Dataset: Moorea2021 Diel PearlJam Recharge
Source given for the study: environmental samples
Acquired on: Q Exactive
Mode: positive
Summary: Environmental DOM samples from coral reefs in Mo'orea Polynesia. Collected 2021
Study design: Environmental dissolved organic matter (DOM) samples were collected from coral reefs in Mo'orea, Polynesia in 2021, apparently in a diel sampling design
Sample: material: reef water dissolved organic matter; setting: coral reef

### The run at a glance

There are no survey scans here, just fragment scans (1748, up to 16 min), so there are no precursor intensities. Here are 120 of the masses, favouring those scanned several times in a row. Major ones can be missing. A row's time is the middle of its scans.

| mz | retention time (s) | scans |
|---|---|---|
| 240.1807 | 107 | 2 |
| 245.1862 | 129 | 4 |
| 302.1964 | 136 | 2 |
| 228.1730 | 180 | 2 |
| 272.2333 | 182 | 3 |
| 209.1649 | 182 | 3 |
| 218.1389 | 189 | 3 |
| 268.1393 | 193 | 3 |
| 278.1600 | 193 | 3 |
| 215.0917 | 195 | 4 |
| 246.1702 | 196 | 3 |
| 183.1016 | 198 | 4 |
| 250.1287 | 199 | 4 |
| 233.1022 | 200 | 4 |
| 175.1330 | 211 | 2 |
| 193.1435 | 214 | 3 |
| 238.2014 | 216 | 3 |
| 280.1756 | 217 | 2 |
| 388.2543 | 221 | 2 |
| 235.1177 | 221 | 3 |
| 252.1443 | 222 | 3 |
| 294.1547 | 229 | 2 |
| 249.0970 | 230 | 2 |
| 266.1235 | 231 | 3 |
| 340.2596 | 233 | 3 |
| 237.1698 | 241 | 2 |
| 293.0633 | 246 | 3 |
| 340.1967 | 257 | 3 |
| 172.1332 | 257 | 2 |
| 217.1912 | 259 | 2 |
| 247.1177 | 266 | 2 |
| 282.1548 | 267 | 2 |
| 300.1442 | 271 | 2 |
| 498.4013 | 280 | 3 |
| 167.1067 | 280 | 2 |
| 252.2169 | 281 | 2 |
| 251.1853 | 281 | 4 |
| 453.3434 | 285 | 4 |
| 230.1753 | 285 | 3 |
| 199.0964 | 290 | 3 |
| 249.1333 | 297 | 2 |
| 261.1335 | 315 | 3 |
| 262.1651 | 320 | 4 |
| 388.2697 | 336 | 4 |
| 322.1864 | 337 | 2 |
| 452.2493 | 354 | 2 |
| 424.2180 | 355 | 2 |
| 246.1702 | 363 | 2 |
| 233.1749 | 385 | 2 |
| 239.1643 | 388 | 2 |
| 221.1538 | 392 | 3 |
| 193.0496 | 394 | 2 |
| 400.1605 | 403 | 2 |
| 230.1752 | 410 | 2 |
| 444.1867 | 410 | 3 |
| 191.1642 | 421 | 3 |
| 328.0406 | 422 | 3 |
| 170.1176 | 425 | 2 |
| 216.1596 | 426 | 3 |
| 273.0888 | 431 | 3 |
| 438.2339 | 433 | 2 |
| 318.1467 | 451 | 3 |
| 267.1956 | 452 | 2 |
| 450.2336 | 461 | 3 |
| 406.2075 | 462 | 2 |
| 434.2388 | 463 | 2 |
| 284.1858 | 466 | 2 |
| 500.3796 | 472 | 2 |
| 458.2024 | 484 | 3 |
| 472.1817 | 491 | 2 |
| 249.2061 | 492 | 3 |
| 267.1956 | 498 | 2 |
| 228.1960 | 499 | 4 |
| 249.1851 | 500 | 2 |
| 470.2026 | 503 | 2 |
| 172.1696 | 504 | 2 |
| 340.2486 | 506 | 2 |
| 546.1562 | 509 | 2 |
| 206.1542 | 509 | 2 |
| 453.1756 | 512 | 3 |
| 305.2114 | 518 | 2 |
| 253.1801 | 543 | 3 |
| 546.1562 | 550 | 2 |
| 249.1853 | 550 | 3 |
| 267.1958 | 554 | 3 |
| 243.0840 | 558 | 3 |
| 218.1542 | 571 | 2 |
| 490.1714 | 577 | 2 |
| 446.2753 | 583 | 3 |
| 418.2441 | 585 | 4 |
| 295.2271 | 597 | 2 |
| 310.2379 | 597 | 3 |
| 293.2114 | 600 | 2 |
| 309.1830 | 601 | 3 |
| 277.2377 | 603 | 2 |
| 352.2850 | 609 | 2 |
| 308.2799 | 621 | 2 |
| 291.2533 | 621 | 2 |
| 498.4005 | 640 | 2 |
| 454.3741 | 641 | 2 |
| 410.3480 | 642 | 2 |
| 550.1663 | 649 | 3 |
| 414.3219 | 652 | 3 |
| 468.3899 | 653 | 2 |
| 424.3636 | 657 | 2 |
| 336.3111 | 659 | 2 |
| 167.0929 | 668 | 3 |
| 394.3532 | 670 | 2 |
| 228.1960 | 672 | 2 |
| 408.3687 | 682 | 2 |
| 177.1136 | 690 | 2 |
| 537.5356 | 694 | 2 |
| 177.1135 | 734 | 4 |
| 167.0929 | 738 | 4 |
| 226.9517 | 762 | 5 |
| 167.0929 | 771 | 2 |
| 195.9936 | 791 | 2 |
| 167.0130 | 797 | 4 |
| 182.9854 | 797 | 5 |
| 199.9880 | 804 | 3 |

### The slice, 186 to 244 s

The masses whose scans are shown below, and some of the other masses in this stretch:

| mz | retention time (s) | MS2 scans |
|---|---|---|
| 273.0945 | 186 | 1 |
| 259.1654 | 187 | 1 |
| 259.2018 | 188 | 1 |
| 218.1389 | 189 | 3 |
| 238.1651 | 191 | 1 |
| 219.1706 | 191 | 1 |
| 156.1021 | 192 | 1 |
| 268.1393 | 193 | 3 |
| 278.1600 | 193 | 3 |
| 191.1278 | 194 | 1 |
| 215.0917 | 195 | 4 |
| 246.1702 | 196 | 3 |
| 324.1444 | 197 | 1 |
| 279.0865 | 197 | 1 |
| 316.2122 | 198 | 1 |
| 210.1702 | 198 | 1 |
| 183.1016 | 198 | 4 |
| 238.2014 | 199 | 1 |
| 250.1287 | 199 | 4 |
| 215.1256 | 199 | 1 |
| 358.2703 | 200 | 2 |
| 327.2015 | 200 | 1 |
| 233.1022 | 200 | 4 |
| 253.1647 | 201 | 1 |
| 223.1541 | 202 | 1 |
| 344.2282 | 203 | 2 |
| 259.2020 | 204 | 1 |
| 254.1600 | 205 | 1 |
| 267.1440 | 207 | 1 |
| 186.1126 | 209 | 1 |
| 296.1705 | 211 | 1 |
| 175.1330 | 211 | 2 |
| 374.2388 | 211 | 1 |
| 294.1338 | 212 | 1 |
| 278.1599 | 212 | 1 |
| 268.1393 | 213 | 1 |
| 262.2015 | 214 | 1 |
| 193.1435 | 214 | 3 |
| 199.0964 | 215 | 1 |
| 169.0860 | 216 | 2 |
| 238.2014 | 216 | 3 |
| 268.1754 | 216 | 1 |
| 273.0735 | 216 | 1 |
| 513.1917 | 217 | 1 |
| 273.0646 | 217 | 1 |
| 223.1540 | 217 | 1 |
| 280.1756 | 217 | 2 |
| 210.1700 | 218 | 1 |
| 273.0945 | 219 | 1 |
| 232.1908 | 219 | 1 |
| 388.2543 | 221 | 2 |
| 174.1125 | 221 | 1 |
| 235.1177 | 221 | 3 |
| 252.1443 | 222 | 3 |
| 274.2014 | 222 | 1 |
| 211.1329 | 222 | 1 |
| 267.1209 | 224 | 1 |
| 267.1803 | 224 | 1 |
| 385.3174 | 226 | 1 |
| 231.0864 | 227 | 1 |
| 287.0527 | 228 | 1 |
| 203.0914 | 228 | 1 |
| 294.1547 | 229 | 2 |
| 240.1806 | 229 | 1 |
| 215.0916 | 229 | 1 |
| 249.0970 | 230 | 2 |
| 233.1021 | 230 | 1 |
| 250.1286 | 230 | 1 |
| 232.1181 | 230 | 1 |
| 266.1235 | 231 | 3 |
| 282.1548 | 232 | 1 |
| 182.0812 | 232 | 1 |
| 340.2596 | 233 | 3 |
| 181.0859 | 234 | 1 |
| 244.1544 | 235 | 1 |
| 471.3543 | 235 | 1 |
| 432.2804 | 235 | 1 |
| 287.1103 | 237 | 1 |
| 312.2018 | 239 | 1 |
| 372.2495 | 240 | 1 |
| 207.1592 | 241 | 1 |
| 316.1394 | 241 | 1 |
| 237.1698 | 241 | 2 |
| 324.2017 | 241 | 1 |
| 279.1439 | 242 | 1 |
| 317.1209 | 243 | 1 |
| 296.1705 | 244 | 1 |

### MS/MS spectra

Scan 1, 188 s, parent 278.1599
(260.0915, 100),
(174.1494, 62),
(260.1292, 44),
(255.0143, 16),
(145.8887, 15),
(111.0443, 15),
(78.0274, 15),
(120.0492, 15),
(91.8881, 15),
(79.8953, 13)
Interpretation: Fragments with one fitting formula: 174.1494 C9H20NO2+. No formula scored well. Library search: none.

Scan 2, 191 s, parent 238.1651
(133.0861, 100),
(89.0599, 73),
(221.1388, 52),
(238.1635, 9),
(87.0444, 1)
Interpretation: [M+NH4]+ of C10H20O5, probably 15-Crown-5, C1COCCOCCOCCOCCO1. Confidence 0.72.
Annotated peaks: 89.0599 C4H9O2+ (C6H15NO3 lost); 133.0861 C6H13O3+ (C4H11NO2 lost); 221.1388 C10H21O5+ (NH3 lost); 238.1635 precursor
Chance of each structure for C10H20O5 [M+NH4]+: 15-Crown-5, C1COCCOCCOCCOCCO1: 72%; not listed: 28%

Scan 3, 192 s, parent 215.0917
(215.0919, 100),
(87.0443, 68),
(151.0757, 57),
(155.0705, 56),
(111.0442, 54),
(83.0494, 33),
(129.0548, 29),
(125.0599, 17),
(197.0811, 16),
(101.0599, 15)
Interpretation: The ion is C10H15O5+. Confidence 1.00.
Annotated peaks: 83.0494 C5H7O+ (C5H8O4 lost); 87.0443 C4H7O2+ (C6H8O3 lost); 101.0599 C5H9O2+ (C5H6O3 lost); 111.0442 C6H7O2+ (C4H8O3 lost); 125.0599 C7H9O2+ (C3H6O3 lost); 129.0548 C6H9O3+ (C4H6O2 lost); 151.0757 C9H11O2+ (CH2O2 + H2O lost); 155.0705 C8H11O3+ (C2H4O2 lost); 197.0811 C10H13O4+ (H2O lost); 215.0919 precursor

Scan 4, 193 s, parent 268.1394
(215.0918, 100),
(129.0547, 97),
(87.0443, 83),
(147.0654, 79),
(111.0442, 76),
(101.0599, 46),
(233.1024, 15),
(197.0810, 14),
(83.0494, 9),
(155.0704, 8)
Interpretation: Likely formula C10H18O7 ([M+NH4]+, ion C10H22NO7+). Confidence 1.00.
Annotated peaks: 83.0494 C5H7O+; 87.0443 C4H7O2+ (C6H15NO5 lost); 101.0599 C5H9O2+ (C5H13NO5 lost); 111.0442 C6H7O2+; 129.0547 C6H9O3+; 147.0654 C6H11O4+ (C4H11NO3 lost); 155.0704 C8H11O3+; 197.0810 C10H13O4+; 215.0918 C10H15O5+ (2 H2O + NH3 lost); 233.1024 C10H17O6+ (H2O + NH3 lost)
Chance of each structure for C10H18O7 [M+NH4]+: O=C(O)CCCCC(=O)OCC(O)C(O)CO (in silico): 10%; not listed: 90%

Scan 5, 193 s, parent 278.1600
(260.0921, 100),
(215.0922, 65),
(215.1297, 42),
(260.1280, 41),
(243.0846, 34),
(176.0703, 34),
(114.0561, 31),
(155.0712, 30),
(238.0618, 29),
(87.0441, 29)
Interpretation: Ion formula probably C12H24NO6+. Another ion of the same compound would help confirm this.

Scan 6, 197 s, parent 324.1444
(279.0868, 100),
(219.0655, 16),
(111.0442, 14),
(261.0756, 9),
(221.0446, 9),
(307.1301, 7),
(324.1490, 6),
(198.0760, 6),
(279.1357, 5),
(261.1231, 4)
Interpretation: Ion formula probably C16H22NO6+. Confidence 0.83.
Annotated peaks: 111.0442 C6H7O2+; 198.0760 C9H12NO4+ (C7H10O2 lost); 219.0655 C12H11O4+ (C4H11NO2 lost); 221.0446 C11H9O5+ (C5H13NO lost); 261.0756 C14H13O5+; 279.0868 C14H15O6+ (C2H7N lost)

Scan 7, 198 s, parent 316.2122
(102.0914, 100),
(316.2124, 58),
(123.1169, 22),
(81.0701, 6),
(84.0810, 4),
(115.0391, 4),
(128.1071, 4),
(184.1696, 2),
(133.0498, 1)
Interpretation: Likely formula C16H29NO5 ([M+H]+, ion C16H30NO5+). Confidence 0.91.
Annotated peaks: 81.0701 C6H9+; 84.0810 C5H10N+; 102.0914 C5H12NO+; 115.0391 C5H7O3+; 123.1169 C9H15+ (C7H15NO5 lost); 316.2124 precursor
Chance of each structure for C16H29NO5 [M+H]+: COC(=O)CCC(=O)OCCN1C(C)(C)CC(O)CC1(C)C: 11%; CC1(C)CC(OC(=O)CCCC(=O)O)CC(C)(C)N1CCO (in silico): 3%; COC(=O)CCC(=O)OC1CC(C)(C)N(CCO)C(C)(C)C1 (in silico): 3%; not listed: 83%

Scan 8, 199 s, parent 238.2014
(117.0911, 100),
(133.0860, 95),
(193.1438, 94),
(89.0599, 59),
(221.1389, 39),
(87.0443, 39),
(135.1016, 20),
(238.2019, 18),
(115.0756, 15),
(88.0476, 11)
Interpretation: Likely formula C11H24O4 ([M+NH4]+, ion C11H28NO4+). This scan alone may not settle the call. Confidence 0.81.
Annotated peaks: 87.0443 C4H7O2+; 89.0599 C4H9O2+; 115.0756 C6H11O2+; 117.0911 C6H13O2+; 135.1016 C6H15O3+ (C5H13NO lost); 193.1438 C9H21O4+ (C2H7N lost); 238.2019 precursor

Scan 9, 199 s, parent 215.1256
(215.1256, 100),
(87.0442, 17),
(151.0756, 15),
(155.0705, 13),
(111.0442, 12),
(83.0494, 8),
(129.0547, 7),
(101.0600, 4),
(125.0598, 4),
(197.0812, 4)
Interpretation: The ion is C9H20NaO4+. Another ion of the same compound would help confirm this.

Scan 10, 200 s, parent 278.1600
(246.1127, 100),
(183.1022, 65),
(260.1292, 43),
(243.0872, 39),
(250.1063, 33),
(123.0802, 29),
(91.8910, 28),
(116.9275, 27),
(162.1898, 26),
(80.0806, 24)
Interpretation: Ion formula probably C12H24NO6+. Another ion of the same compound would help confirm this.

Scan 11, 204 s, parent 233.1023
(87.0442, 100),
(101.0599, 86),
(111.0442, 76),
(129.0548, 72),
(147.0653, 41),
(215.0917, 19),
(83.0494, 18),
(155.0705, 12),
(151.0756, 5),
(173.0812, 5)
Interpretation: The ion is C10H17O6+. Confidence 1.00.
Annotated peaks: 83.0494 C5H7O+ (C5H10O5 lost); 87.0442 C4H7O2+ (C6H10O4 lost); 101.0599 C5H9O2+ (C5H8O4 lost); 111.0442 C6H7O2+ (C4H10O4 lost); 129.0548 C6H9O3+ (C4H8O3 lost); 147.0653 C6H11O4+ (C4H6O2 lost); 151.0756 C9H11O2+; 155.0705 C8H11O3+ (C2H6O3 lost); 173.0812 C8H13O4+ (C2H4O2 lost); 215.0917 C10H15O5+ (H2O lost)

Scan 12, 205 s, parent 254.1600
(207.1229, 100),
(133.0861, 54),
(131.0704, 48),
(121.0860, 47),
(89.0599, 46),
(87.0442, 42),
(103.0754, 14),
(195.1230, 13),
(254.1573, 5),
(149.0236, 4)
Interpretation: The ion is C10H24NO6+. Confidence 0.99.
Annotated peaks: 87.0442 C4H7O2+; 89.0599 C4H9O2+ (C6H15NO4 lost); 103.0754 C5H11O2+ (C5H13NO4 lost); 121.0860 C5H13O3+ (C5H11NO3 lost); 131.0704 C6H11O3+; 133.0861 C6H13O3+ (C4H11NO3 lost); 195.1230 C8H19O5+ (C2H5NO lost); 207.1229 C9H19O5+ (CH5NO lost); 254.1573 precursor

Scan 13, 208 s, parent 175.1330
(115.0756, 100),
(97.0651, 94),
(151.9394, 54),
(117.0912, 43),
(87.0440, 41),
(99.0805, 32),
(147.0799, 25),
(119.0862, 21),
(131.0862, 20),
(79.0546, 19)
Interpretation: Likely formula C9H18O3 ([M+H]+, ion C9H19O3+). Confidence 0.81.
Annotated peaks: 79.0546 C6H7+; 87.0440 C4H7O2+ (C5H12O lost); 97.0651 C6H9O+; 99.0805 C6H11O+ (C3H8O2 lost); 115.0756 C6H11O2+ (C3H8O lost); 117.0912 C6H13O2+ (C3H6O lost)
Chance of each structure for C9H18O3 [M+H]+: 1-prop-2-enoxy-3-propoxypropan-2-ol, C=CCOCC(O)COCCC: 22%; not listed: 78%

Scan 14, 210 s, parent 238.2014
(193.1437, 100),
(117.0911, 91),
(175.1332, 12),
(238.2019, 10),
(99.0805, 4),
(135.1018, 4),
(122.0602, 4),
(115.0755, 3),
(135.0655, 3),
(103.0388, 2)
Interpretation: Ion formula probably C11H28NO4+. Confidence 0.67.
Annotated peaks: 99.0805 C6H11O+; 117.0911 C6H13O2+; 175.1332 C9H19O3+; 193.1437 C9H21O4+ (C2H7N lost); 238.2019 precursor
Chance of each structure for C11H24O4 [M+NH4]+: 1-[1-(1-ethoxypropan-2-yloxy)propan-2-yloxy]propan-2-ol, CCOCC(C)OCC(C)OCC(C)O: 13%; 3-[3-(3-ethoxypropoxy)propoxy]propan-1-ol, CCOCCCOCCCOCCCO: 5%; not listed: 82%

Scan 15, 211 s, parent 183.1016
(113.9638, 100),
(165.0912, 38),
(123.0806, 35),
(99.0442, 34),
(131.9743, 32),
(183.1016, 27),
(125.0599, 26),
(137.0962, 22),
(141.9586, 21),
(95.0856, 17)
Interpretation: Likely formula C10H14O3 ([M+H]+, ion C10H15O3+). Confidence 0.83.
Annotated peaks: 95.0856 C7H11+ (C3H4O3 lost); 99.0442 C5H7O2+ (C5H8O lost); 123.0806 C8H11O+ (C2H4O2 lost); 125.0599 C7H9O2+ (C3H6O lost); 137.0962 C9H13O+ (CH2O2 lost); 165.0912 C10H13O2+ (H2O lost); 183.1016 precursor

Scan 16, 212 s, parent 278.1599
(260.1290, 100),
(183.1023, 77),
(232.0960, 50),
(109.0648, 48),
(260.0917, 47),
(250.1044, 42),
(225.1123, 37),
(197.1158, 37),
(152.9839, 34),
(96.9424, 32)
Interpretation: Ion formula probably C12H24NO6+. Another ion of the same compound would help confirm this.

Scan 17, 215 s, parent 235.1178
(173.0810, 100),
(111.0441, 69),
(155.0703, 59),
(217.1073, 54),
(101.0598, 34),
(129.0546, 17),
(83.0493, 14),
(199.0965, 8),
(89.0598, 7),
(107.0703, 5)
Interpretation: [M+H]+ of C10H18O6; best candidate, uncertain: 6-[2-(2-hydroxyethoxy)ethoxy]-6-oxohexanoic acid, O=C(O)CCCCC(=O)OCCOCCO. Confidence 0.53.
Annotated peaks: 83.0493 C5H7O+ (C5H12O5 lost); 89.0598 C4H9O2+ (C6H10O4 lost); 101.0598 C5H9O2+ (C5H10O4 lost); 107.0703 C4H11O3+ (C6H8O3 lost); 111.0441 C6H7O2+; 129.0546 C6H9O3+ (C4H10O3 lost); 155.0703 C8H11O3+; 173.0810 C8H13O4+ (C2H6O2 lost); 199.0965 C10H15O4+ (2 H2O lost); 217.1073 C10H17O5+ (H2O lost)
Chance of each structure for C10H18O6 [M+H]+: 6-[2-(2-hydroxyethoxy)ethoxy]-6-oxohexanoic acid, O=C(O)CCCCC(=O)OCCOCCO: 53%; bis(2-hydroxyethyl) hexanedioate, O=C(CCCCC(=O)OCCO)OCCO: 18%; not listed: 29%

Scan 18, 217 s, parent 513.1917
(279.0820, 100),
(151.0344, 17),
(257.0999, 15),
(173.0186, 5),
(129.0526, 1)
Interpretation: Ranked ion formulas (unconfirmed): C21H38O10PS+ 0.12. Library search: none.

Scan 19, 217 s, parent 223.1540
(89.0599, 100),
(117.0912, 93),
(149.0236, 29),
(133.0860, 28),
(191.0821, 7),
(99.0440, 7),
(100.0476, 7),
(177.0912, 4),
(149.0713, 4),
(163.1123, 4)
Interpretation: [M+H]+ of C10H22O5; best candidate, uncertain: 3,6,9,12-Tetraoxatetradecan-1-ol, CCOCCOCCOCCOCCO. Confidence 0.55.
Annotated peaks: 89.0599 C4H9O2+ (C6H14O3 lost); 99.0440 C5H7O2+; 117.0912 C6H13O2+ (C4H10O3 lost); 133.0860 C6H13O3+ (C4H10O2 lost)
Chance of each structure for C10H22O5 [M+H]+: 3,6,9,12-Tetraoxatetradecan-1-ol, CCOCCOCCOCCOCCO: 55%; not listed: 45%

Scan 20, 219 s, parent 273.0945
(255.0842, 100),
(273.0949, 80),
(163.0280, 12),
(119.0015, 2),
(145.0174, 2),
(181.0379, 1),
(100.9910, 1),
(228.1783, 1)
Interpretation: Likely formula C10H18O7 ([M+Na]+, ion C10H18NaO7+). This scan alone may not settle the call. Confidence 0.87.
Annotated peaks: 255.0842 C10H16NaO6+ (H2O lost); 273.0949 precursor

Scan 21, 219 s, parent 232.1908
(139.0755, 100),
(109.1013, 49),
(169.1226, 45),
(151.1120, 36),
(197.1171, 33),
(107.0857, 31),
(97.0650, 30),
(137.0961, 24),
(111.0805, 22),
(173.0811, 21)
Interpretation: Likely formula C12H22O3 ([M+NH4]+, ion C12H26NO3+). Confidence 0.90.
Annotated peaks: 97.0650 C6H9O+; 107.0857 C8H11+; 109.1013 C8H13+; 111.0805 C7H11O+; 137.0961 C9H13O+; 151.1120 C10H15O+; 169.1226 C10H17O2+

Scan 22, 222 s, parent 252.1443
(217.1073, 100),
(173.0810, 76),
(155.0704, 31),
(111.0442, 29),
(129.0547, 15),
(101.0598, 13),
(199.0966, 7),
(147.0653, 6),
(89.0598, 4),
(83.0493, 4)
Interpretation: Comes out with scan 17, and together they fit one molecule, C10H18O6, as [M+H]+ there and [M+NH4]+ here. So this ion is probably C10H22NO6+.
Annotated peaks: 83.0493 C5H7O+; 89.0598 C4H9O2+ (C6H13NO4 lost); 101.0598 C5H9O2+ (C5H13NO4 lost); 111.0442 C6H7O2+; 129.0547 C6H9O3+; 147.0653 C6H11O4+ (C4H11NO2 lost); 155.0704 C8H11O3+; 173.0810 C8H13O4+; 199.0966 C10H15O4+ (2 H2O + NH3 lost); 217.1073 C10H17O5+ (H2O + NH3 lost)

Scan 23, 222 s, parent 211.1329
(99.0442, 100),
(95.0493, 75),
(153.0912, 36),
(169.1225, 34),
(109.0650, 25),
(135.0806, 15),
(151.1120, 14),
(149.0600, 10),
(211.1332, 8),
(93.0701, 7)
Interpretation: The ion is C12H19O3+. Confidence 1.00.
Annotated peaks: 93.0701 C7H9+ (C5H10O3 lost); 95.0493 C6H7O+ (C6H12O2 lost); 99.0442 C5H7O2+ (C7H12O lost); 109.0650 C7H9O+ (C5H10O2 lost); 135.0806 C9H11O+ (C3H8O2 lost); 149.0600 C9H9O2+; 151.1120 C10H15O+ (C2H4O2 lost); 153.0912 C9H13O2+ (C3H6O lost); 169.1225 C10H17O2+ (C2H2O lost); 211.1332 precursor

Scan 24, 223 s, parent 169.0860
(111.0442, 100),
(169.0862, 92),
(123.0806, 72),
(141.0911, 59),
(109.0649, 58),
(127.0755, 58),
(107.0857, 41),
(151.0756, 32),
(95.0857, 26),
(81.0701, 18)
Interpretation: Likely formula C9H12O3 ([M+H]+, ion C9H13O3+). Confidence 0.86.
Annotated peaks: 81.0701 C6H9+ (C3H4O3 lost); 95.0857 C7H11+ (C2H2O3 lost); 107.0857 C8H11+ (CH2O3 lost); 109.0649 C7H9O+ (C2H4O2 lost); 111.0442 C6H7O2+ (C3H6O lost); 123.0806 C8H11O+ (CH2O2 lost); 127.0755 C7H11O2+ (C2H2O lost); 141.0911 C8H13O2+ (CO lost); 151.0756 C9H11O2+ (H2O lost); 169.0862 precursor
Chance of each structure for C9H12O3 [M+H]+: 2-methyl-2-(2-oxopropyl)cyclopentane-1,3-dione, CC(=O)CC1(C)C(=O)CCC1=O: 4%; 2-(3-oxobutyl)cyclopentane-1,3-dione, CC(=O)CCC1C(=O)CCC1=O: 4%; 2-acetyl-5-methylcyclohexane-1,3-dione, CC(=O)C1C(=O)CC(C)CC1=O: 3%; not listed: 89%

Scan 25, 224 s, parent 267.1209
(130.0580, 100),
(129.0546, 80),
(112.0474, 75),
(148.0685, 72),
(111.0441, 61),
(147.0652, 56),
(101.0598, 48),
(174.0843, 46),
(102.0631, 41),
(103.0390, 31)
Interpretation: Fragments with one fitting formula: 129.0546 C6H9O3+, 111.0441 C6H7O2+, 103.0390 C4H7O3+, 101.0598 C5H9O2+. No formula scored well. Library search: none.

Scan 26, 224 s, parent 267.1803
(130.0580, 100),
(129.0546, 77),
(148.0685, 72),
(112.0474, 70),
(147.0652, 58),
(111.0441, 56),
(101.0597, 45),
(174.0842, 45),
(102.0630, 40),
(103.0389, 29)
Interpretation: The ion is C12H27O6+. This scan alone may not settle the call. Some main peaks are unassigned, so the spectrum may be mixed.

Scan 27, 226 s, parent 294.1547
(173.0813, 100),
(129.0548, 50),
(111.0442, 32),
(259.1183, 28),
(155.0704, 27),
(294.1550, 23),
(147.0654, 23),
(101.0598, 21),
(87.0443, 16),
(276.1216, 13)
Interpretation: Likely formula C12H20O7 ([M+NH4]+, ion C12H24NO7+). Confidence 0.98.
Annotated peaks: 87.0443 C4H7O2+; 101.0598 C5H9O2+ (C7H15NO5 lost); 111.0442 C6H7O2+; 129.0548 C6H9O3+ (C6H15NO4 lost); 147.0654 C6H11O4+ (C6H13NO3 lost); 155.0704 C8H11O3+; 173.0813 C8H13O4+ (C4H11NO3 lost); 259.1183 C12H19O6+ (H2O + NH3 lost); 294.1550 precursor
Chance of each structure for C12H20O7 [M+NH4]+: 3R-[3R-(3R-Hydroxybutyryloxy)-butyryloxy)buteric acid, CC(O)CC(=O)OC(C)CC(=O)OC(C)CC(=O)O: 31%; not listed: 69%

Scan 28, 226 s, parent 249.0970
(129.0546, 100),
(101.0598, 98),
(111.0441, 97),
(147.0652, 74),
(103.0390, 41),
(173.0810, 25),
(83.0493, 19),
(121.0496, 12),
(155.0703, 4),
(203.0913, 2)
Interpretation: Likely formula C10H16O7 ([M+H]+, ion C10H17O7+). Confidence 0.99.
Annotated peaks: 83.0493 C5H7O+ (C5H10O6 lost); 101.0598 C5H9O2+ (C5H8O5 lost); 103.0390 C4H7O3+ (C6H10O4 lost); 111.0441 C6H7O2+ (C4H10O5 lost); 121.0496 C4H9O4+ (C6H8O3 lost); 129.0546 C6H9O3+ (C4H8O4 lost); 147.0652 C6H11O4+ (C4H6O3 lost); 155.0703 C8H11O3+ (C2H6O4 lost); 173.0810 C8H13O4+ (C2H4O3 lost)
Chance of each structure for C10H16O7 [M+H]+: 6-[2-(carboxymethoxy)ethoxy]-6-oxohexanoic acid, O=C(O)CCCCC(=O)OCCOCC(=O)O (in silico): 18%; not listed: 82%

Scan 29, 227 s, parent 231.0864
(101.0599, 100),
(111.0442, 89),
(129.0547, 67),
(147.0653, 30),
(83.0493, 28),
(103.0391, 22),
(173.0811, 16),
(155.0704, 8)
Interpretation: Appears at about the same time as scan 28, and together they fit one molecule, C10H16O7, as [M+H]+ there and [M+H-H2O]+ here. So this ion is probably C10H15O6+.
Annotated peaks: 83.0493 C5H7O+ (C5H8O5 lost); 101.0599 C5H9O2+ (C5H6O4 lost); 103.0391 C4H7O3+ (C6H8O3 lost); 111.0442 C6H7O2+ (C4H8O4 lost); 129.0547 C6H9O3+ (C4H6O3 lost); 147.0653 C6H11O4+ (C4H4O2 lost); 155.0704 C8H11O3+ (C2H4O3 lost); 173.0811 C8H13O4+ (C2H2O2 lost)

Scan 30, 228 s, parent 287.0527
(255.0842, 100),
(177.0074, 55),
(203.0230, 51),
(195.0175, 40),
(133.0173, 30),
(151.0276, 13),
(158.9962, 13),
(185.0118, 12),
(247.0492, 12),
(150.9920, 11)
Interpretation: Elutes with scan 28, and the two masses fit one molecule, C10H16O7, as [M+H]+ there and [M+K]+ here. Without that clue: No formula scored well. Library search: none.

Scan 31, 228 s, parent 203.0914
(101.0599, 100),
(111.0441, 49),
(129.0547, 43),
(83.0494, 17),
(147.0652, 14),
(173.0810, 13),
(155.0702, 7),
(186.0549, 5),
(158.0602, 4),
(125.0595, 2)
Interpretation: The ion is C9H15O5+. Confidence 1.00.
Annotated peaks: 83.0494 C5H7O+ (C4H8O4 lost); 101.0599 C5H9O2+ (C4H6O3 lost); 111.0441 C6H7O2+ (C3H8O3 lost); 129.0547 C6H9O3+ (C3H6O2 lost); 147.0652 C6H11O4+ (C3H4O lost); 155.0702 C8H11O3+ (CH4O2 lost); 173.0810 C8H13O4+ (CH2O lost)

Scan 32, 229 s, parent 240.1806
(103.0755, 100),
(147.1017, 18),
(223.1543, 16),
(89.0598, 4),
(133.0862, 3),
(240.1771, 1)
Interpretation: Best structure, with high confidence: Tetraglyme, COCCOCCOCCOCCOC (C10H22O5, [M+NH4]+). Confidence 0.97.
Annotated peaks: 103.0755 C5H11O2+; 147.1017 C7H15O3+; 223.1543 C10H23O5+ (NH3 lost)
Chance of each structure for C10H22O5 [M+NH4]+: Tetraglyme, COCCOCCOCCOCCOC: 97%; not listed: 3%

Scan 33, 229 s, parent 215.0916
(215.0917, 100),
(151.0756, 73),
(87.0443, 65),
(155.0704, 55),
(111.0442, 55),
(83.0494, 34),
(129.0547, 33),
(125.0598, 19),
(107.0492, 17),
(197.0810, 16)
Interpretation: The ion is C10H15O5+. Confidence 1.00.
Annotated peaks: 83.0494 C5H7O+ (C5H8O4 lost); 87.0443 C4H7O2+ (C6H8O3 lost); 107.0492 C7H7O+ (C3H8O4 lost); 111.0442 C6H7O2+ (C4H8O3 lost); 125.0598 C7H9O2+ (C3H6O3 lost); 129.0547 C6H9O3+ (C4H6O2 lost); 151.0756 C9H11O2+ (CH2O2 + H2O lost); 155.0704 C8H11O3+ (C2H4O2 lost); 197.0810 C10H13O4+ (H2O lost); 215.0917 precursor

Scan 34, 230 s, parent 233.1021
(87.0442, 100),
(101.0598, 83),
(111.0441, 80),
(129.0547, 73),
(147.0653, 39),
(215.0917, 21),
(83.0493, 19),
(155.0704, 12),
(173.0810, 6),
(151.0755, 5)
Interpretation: Likely formula C10H16O6 ([M+H]+, ion C10H17O6+). Confidence 0.95.
Annotated peaks: 83.0493 C5H7O+ (C5H10O5 lost); 87.0442 C4H7O2+ (C6H10O4 lost); 101.0598 C5H9O2+ (C5H8O4 lost); 111.0441 C6H7O2+ (C4H10O4 lost); 129.0547 C6H9O3+ (C4H8O3 lost); 147.0653 C6H11O4+ (C4H6O2 lost); 151.0755 C9H11O2+; 155.0704 C8H11O3+ (C2H6O3 lost); 173.0810 C8H13O4+ (C2H4O2 lost); 215.0917 C10H15O5+ (H2O lost)
Chance of each structure for C10H16O6 [M+H]+: 6-(3-carboxypropoxy)-6-oxohexanoic acid, O=C(O)CCCCC(=O)OCCCC(=O)O: 21%; 3-ethyl-2,2-dihydroxy-1,4-dioxecane-5,10-dione, CCC1OC(=O)CCCCC(=O)OC1(O)O: 4%; 2,2-dihydroxy-1,6-dioxacyclododecane-7,12-dione, O=C1CCCCC(=O)OC(O)(O)CCCO1: 3%; not listed: 72%

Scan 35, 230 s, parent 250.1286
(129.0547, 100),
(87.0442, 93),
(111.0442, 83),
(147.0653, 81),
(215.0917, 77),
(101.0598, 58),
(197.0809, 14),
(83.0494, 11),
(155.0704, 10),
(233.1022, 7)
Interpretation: Comes out with scan 34, and the two masses fit one molecule, C10H16O6, as [M+H]+ there and [M+NH4]+ here. So this ion is probably C10H20NO6+.
Annotated peaks: 83.0494 C5H7O+ (C5H13NO5 lost); 87.0442 C4H7O2+ (C6H13NO4 lost); 101.0598 C5H9O2+ (C5H11NO4 lost); 111.0442 C6H7O2+; 129.0547 C6H9O3+ (C4H11NO3 lost); 147.0653 C6H11O4+ (C4H9NO2 lost); 155.0704 C8H11O3+; 197.0809 C10H13O4+ (2 H2O + NH3 lost); 215.0917 C10H15O5+ (H2O + NH3 lost); 233.1022 C10H17O6+ (NH3 lost)

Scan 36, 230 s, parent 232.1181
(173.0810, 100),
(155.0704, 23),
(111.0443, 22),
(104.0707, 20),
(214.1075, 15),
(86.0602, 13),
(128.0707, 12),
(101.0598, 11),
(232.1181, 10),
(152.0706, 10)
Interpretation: Likely formula C10H17NO5 ([M+H]+, ion C10H18NO5+). Confidence 0.84.
Annotated peaks: 86.0602 C4H8NO+ (C6H10O4 lost); 101.0598 C5H9O2+ (C5H9NO3 lost); 104.0707 C4H10NO2+ (C6H8O3 lost); 111.0443 C6H7O2+ (C4H11NO3 lost); 128.0707 C6H10NO2+ (C4H8O3 lost); 152.0706 C8H10NO2+; 155.0704 C8H11O3+ (C2H7NO2 lost); 173.0810 C8H13O4+ (C2H5NO lost); 214.1075 C10H16NO4+ (H2O lost); 232.1181 precursor

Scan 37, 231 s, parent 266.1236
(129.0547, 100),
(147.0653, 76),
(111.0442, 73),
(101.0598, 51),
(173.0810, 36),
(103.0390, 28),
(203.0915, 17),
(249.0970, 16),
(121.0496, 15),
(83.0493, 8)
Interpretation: Appears at about the same time as scan 28, and together they fit one molecule, C10H16O7, as [M+H]+ there and [M+NH4]+ here. That would make the ion C10H20NO7+.
Annotated peaks: 83.0493 C5H7O+ (C5H13NO6 lost); 101.0598 C5H9O2+ (C5H11NO5 lost); 103.0390 C4H7O3+ (C6H13NO4 lost); 111.0442 C6H7O2+; 121.0496 C4H9O4+ (C6H11NO3 lost); 129.0547 C6H9O3+ (C4H11NO4 lost); 147.0653 C6H11O4+ (C4H9NO3 lost); 173.0810 C8H13O4+ (C2H7NO3 lost); 203.0915 C9H15O5+ (CH5NO2 lost); 249.0970 C10H17O7+ (NH3 lost)

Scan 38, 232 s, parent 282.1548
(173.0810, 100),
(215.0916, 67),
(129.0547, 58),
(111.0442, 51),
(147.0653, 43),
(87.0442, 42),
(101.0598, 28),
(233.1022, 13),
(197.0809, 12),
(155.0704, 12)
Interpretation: Likely formula C11H20O7 ([M+NH4]+, ion C11H24NO7+). Confidence 0.99.
Annotated peaks: 87.0442 C4H7O2+ (C7H17NO5 lost); 101.0598 C5H9O2+ (C6H15NO5 lost); 111.0442 C6H7O2+; 129.0547 C6H9O3+; 147.0653 C6H11O4+ (C5H13NO3 lost); 155.0704 C8H11O3+; 173.0810 C8H13O4+; 197.0809 C10H13O4+; 215.0916 C10H15O5+; 233.1022 C10H17O6+

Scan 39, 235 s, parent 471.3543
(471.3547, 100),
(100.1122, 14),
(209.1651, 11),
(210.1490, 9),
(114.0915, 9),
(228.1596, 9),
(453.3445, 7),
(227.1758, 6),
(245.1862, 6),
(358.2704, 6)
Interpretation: Likely formula C24H46N4O5 ([M+H]+, ion C24H47N4O5+). Confidence 0.97.
Annotated peaks: 100.1122 C6H14N+; 114.0915 C6H12NO+; 209.1651 C12H21N2O+; 210.1490 C12H20NO2+; 227.1758 C12H23N2O2+; 228.1596 C12H22NO3+; 245.1862 C12H25N2O3+; 358.2704 C18H36N3O4+ (C6H11NO lost); 453.3445 C24H45N4O4+ (H2O lost); 471.3547 precursor

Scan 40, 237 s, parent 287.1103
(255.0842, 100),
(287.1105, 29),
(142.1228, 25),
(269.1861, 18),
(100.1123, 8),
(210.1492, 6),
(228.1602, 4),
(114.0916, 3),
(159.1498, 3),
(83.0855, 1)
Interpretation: Neutral losses: CH4O to 255.0842. Fragments with one fitting formula: 100.1123 C6H14N+. No formula scored well. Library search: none.

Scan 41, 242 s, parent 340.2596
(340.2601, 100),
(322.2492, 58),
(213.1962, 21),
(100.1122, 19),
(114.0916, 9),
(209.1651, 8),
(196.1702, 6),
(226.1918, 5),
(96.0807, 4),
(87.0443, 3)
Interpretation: Likely formula C18H33N3O3 ([M+H]+, ion C18H34N3O3+). Confidence 0.91.
Annotated peaks: 87.0443 C4H7O2+; 96.0807 C6H10N+; 100.1122 C6H14N+; 114.0916 C6H12NO+; 196.1702 C12H22NO+ (C6H12N2O2 lost); 209.1651 C12H21N2O+ (C6H13NO2 lost); 213.1962 C12H25N2O+ (C6H9NO2 lost); 226.1918 C12H24N3O+ (C6H10O2 lost); 322.2492 C18H32N3O2+ (H2O lost); 340.2601 precursor
Chance of each structure for C18H33N3O3 [M+H]+: O=C1CCCCCNC(=O)CCCCC(=O)NCCCCCCN1 (in silico): 17%; O=C1CCCCCNC(=O)CCCCCNC(=O)CCCCCN1: 12%; not listed: 71%

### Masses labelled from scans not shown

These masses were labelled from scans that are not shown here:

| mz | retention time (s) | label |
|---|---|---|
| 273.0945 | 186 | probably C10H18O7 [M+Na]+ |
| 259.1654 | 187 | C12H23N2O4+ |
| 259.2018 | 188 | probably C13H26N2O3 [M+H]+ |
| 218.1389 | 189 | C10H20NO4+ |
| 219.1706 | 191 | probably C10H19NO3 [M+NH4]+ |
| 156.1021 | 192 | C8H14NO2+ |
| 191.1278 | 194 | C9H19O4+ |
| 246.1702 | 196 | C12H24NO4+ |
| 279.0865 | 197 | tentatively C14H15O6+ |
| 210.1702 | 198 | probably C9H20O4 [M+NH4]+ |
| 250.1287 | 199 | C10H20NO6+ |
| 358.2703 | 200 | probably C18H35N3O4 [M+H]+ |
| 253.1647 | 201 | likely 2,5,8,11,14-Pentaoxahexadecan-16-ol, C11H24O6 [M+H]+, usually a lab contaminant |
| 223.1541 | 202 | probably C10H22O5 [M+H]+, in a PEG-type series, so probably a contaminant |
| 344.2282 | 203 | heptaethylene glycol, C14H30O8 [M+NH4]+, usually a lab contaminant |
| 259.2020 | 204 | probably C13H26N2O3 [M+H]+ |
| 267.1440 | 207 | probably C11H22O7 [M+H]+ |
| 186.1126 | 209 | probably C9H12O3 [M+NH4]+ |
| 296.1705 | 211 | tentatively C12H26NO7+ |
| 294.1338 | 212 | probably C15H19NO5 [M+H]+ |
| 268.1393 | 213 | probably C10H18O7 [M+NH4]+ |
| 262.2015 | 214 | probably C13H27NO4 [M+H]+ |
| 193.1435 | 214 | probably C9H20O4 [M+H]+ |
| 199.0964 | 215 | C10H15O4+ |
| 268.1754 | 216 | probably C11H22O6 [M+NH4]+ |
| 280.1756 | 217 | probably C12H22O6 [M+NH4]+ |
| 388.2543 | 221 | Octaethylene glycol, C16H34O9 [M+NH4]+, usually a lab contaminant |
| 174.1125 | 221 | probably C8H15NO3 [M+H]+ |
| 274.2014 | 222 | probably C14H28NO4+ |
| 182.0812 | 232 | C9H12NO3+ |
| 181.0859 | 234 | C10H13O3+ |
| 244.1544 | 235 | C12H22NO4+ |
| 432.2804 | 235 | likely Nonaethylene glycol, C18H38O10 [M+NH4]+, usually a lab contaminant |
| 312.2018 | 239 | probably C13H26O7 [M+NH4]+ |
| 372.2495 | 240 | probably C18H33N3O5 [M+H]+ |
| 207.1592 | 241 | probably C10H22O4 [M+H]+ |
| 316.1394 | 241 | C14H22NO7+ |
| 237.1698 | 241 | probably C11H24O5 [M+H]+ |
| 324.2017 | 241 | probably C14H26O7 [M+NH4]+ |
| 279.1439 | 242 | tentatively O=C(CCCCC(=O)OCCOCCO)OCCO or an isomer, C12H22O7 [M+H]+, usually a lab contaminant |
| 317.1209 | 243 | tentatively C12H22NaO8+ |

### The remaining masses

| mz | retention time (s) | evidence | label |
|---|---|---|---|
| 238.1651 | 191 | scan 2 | likely 15-Crown-5, C10H20O5 [M+NH4]+, usually a lab contaminant |
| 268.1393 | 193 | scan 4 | probably C10H18O7 [M+NH4]+ |
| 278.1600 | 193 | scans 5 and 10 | tentatively C12H24NO6+ |
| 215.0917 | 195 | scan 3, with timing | probably [M+H-2H2O]+ of the molecule that gives 268.1393 (C10H18O7) |
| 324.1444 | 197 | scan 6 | tentatively C16H22NO6+ |
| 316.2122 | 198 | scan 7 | probably C16H29NO5 [M+H]+ |
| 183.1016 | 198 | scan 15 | probably C10H14O3 [M+H]+ |
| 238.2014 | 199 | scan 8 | probably C11H24O4 [M+NH4]+ |
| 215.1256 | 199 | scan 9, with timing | probably [M+Na]+ of the molecule that gives 210.1702 (C9H20O4) |
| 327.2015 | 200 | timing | probably [M+H]+ of the molecule that gives 344.2282 (heptaethylene glycol), usually a lab contaminant |
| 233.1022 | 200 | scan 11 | C10H17O6+ |
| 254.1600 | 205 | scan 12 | C10H24NO6+ |
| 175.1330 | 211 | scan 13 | probably C9H18O3 [M+H]+ |
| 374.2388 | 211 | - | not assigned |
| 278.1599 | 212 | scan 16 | tentatively C12H24NO6+ |
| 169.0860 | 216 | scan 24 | probably C9H12O3 [M+H]+ |
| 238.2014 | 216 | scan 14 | tentatively C11H28NO4+ |
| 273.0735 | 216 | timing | probably [M+K]+ of the molecule that gives 235.1177 (C10H18O6), usually a lab contaminant |
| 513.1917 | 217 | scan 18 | not assigned |
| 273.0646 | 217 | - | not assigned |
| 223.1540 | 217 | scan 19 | tentatively 3,6,9,12-Tetraoxatetradecan-1-ol, C10H22O5 [M+H]+, usually a lab contaminant |
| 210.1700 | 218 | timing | probably [M+NH4]+ of the molecule that gives 193.1435 (C9H20O4) |
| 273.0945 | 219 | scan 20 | probably C10H18O7 [M+Na]+ |
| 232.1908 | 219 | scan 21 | probably C12H22O3 [M+NH4]+ |
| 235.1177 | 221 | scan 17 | tentatively 6-[2-(2-hydroxyethoxy)ethoxy]-6-oxohexanoic acid, C10H18O6 [M+H]+, usually a lab contaminant |
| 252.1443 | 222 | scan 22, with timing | probably [M+NH4]+ of the molecule that gives 235.1177 (C10H18O6), usually a lab contaminant |
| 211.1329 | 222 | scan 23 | C12H19O3+ |
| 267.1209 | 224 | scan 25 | not assigned |
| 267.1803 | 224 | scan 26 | probably C12H27O6+ (the spectrum may be mixed), in a PEG-type series, so probably a contaminant |
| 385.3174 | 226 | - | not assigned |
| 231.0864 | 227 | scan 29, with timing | probably [M+H-H2O]+ of the molecule that gives 249.0970 (C10H16O7) |
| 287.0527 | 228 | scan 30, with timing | probably [M+K]+ of the molecule that gives 249.0970 (C10H16O7) |
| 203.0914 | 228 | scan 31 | C9H15O5+ |
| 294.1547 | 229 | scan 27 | probably C12H20O7 [M+NH4]+ |
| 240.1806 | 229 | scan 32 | Tetraglyme, C10H22O5 [M+NH4]+, usually a lab contaminant |
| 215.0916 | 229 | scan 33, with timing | probably [M+H-H2O]+ of the molecule that gives 233.1021 (C10H16O6) |
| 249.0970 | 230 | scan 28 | probably C10H16O7 [M+H]+ |
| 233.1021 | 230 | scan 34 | probably C10H16O6 [M+H]+ |
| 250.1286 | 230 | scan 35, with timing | probably [M+NH4]+ of the molecule that gives 233.1021 (C10H16O6) |
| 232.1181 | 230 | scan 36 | probably C10H17NO5 [M+H]+ |
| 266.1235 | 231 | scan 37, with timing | probably [M+NH4]+ of the molecule that gives 249.0970 (C10H16O7) |
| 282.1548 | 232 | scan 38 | probably C11H20O7 [M+NH4]+ |
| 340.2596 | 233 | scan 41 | probably C18H33N3O3 [M+H]+ |
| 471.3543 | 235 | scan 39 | probably C24H46N4O5 [M+H]+ |
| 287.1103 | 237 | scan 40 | not assigned |
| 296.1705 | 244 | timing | probably [M+NH4]+ of the molecule that gives 279.1439 (tentatively O=C(CCCCC(=O)OCCOCCO)OCCO or an isomer), usually a lab contaminant |

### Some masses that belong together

- At 193 s, 2 masses probably come from one molecule, C10H18O7: 268.1393 [M+NH4]+ and 215.0917 [M+H-2H2O]+.
- At 198 s, 2 masses probably come from one molecule, C9H20O4: 210.1702 [M+NH4]+ and 215.1256 [M+Na]+.
- At 203 s, 2 masses probably come from one molecule, heptaethylene glycol (C14H30O8), usually a lab contaminant: 344.2282 [M+NH4]+ and 327.2015 [M+H]+.
- At 214 s, 2 masses probably come from one molecule, C9H20O4: 193.1435 [M+H]+ and 210.1700 [M+NH4]+.
- At 221 s, 3 masses probably come from one molecule, tentatively 6-[2-(2-hydroxyethoxy)ethoxy]-6-oxohexanoic acid (C10H18O6), usually a lab contaminant: 235.1177 [M+H]+, 252.1443 [M+NH4]+ and 273.0735 [M+K]+.
- At 230 s, 4 masses probably come from one molecule, C10H16O7: 249.0970 [M+H]+, 266.1235 [M+NH4]+, 287.0527 [M+K]+ and 231.0864 [M+H-H2O]+.
- At 230 s, 3 masses probably come from one molecule, C10H16O6: 233.1021 [M+H]+, 250.1286 [M+NH4]+ and 215.0916 [M+H-H2O]+.
- At 242 s, 2 masses probably come from one molecule, tentatively O=C(CCCCC(=O)OCCOCCO)OCCO or an isomer (C12H22O7), usually a lab contaminant: 279.1439 [M+H]+ and 296.1705 [M+NH4]+.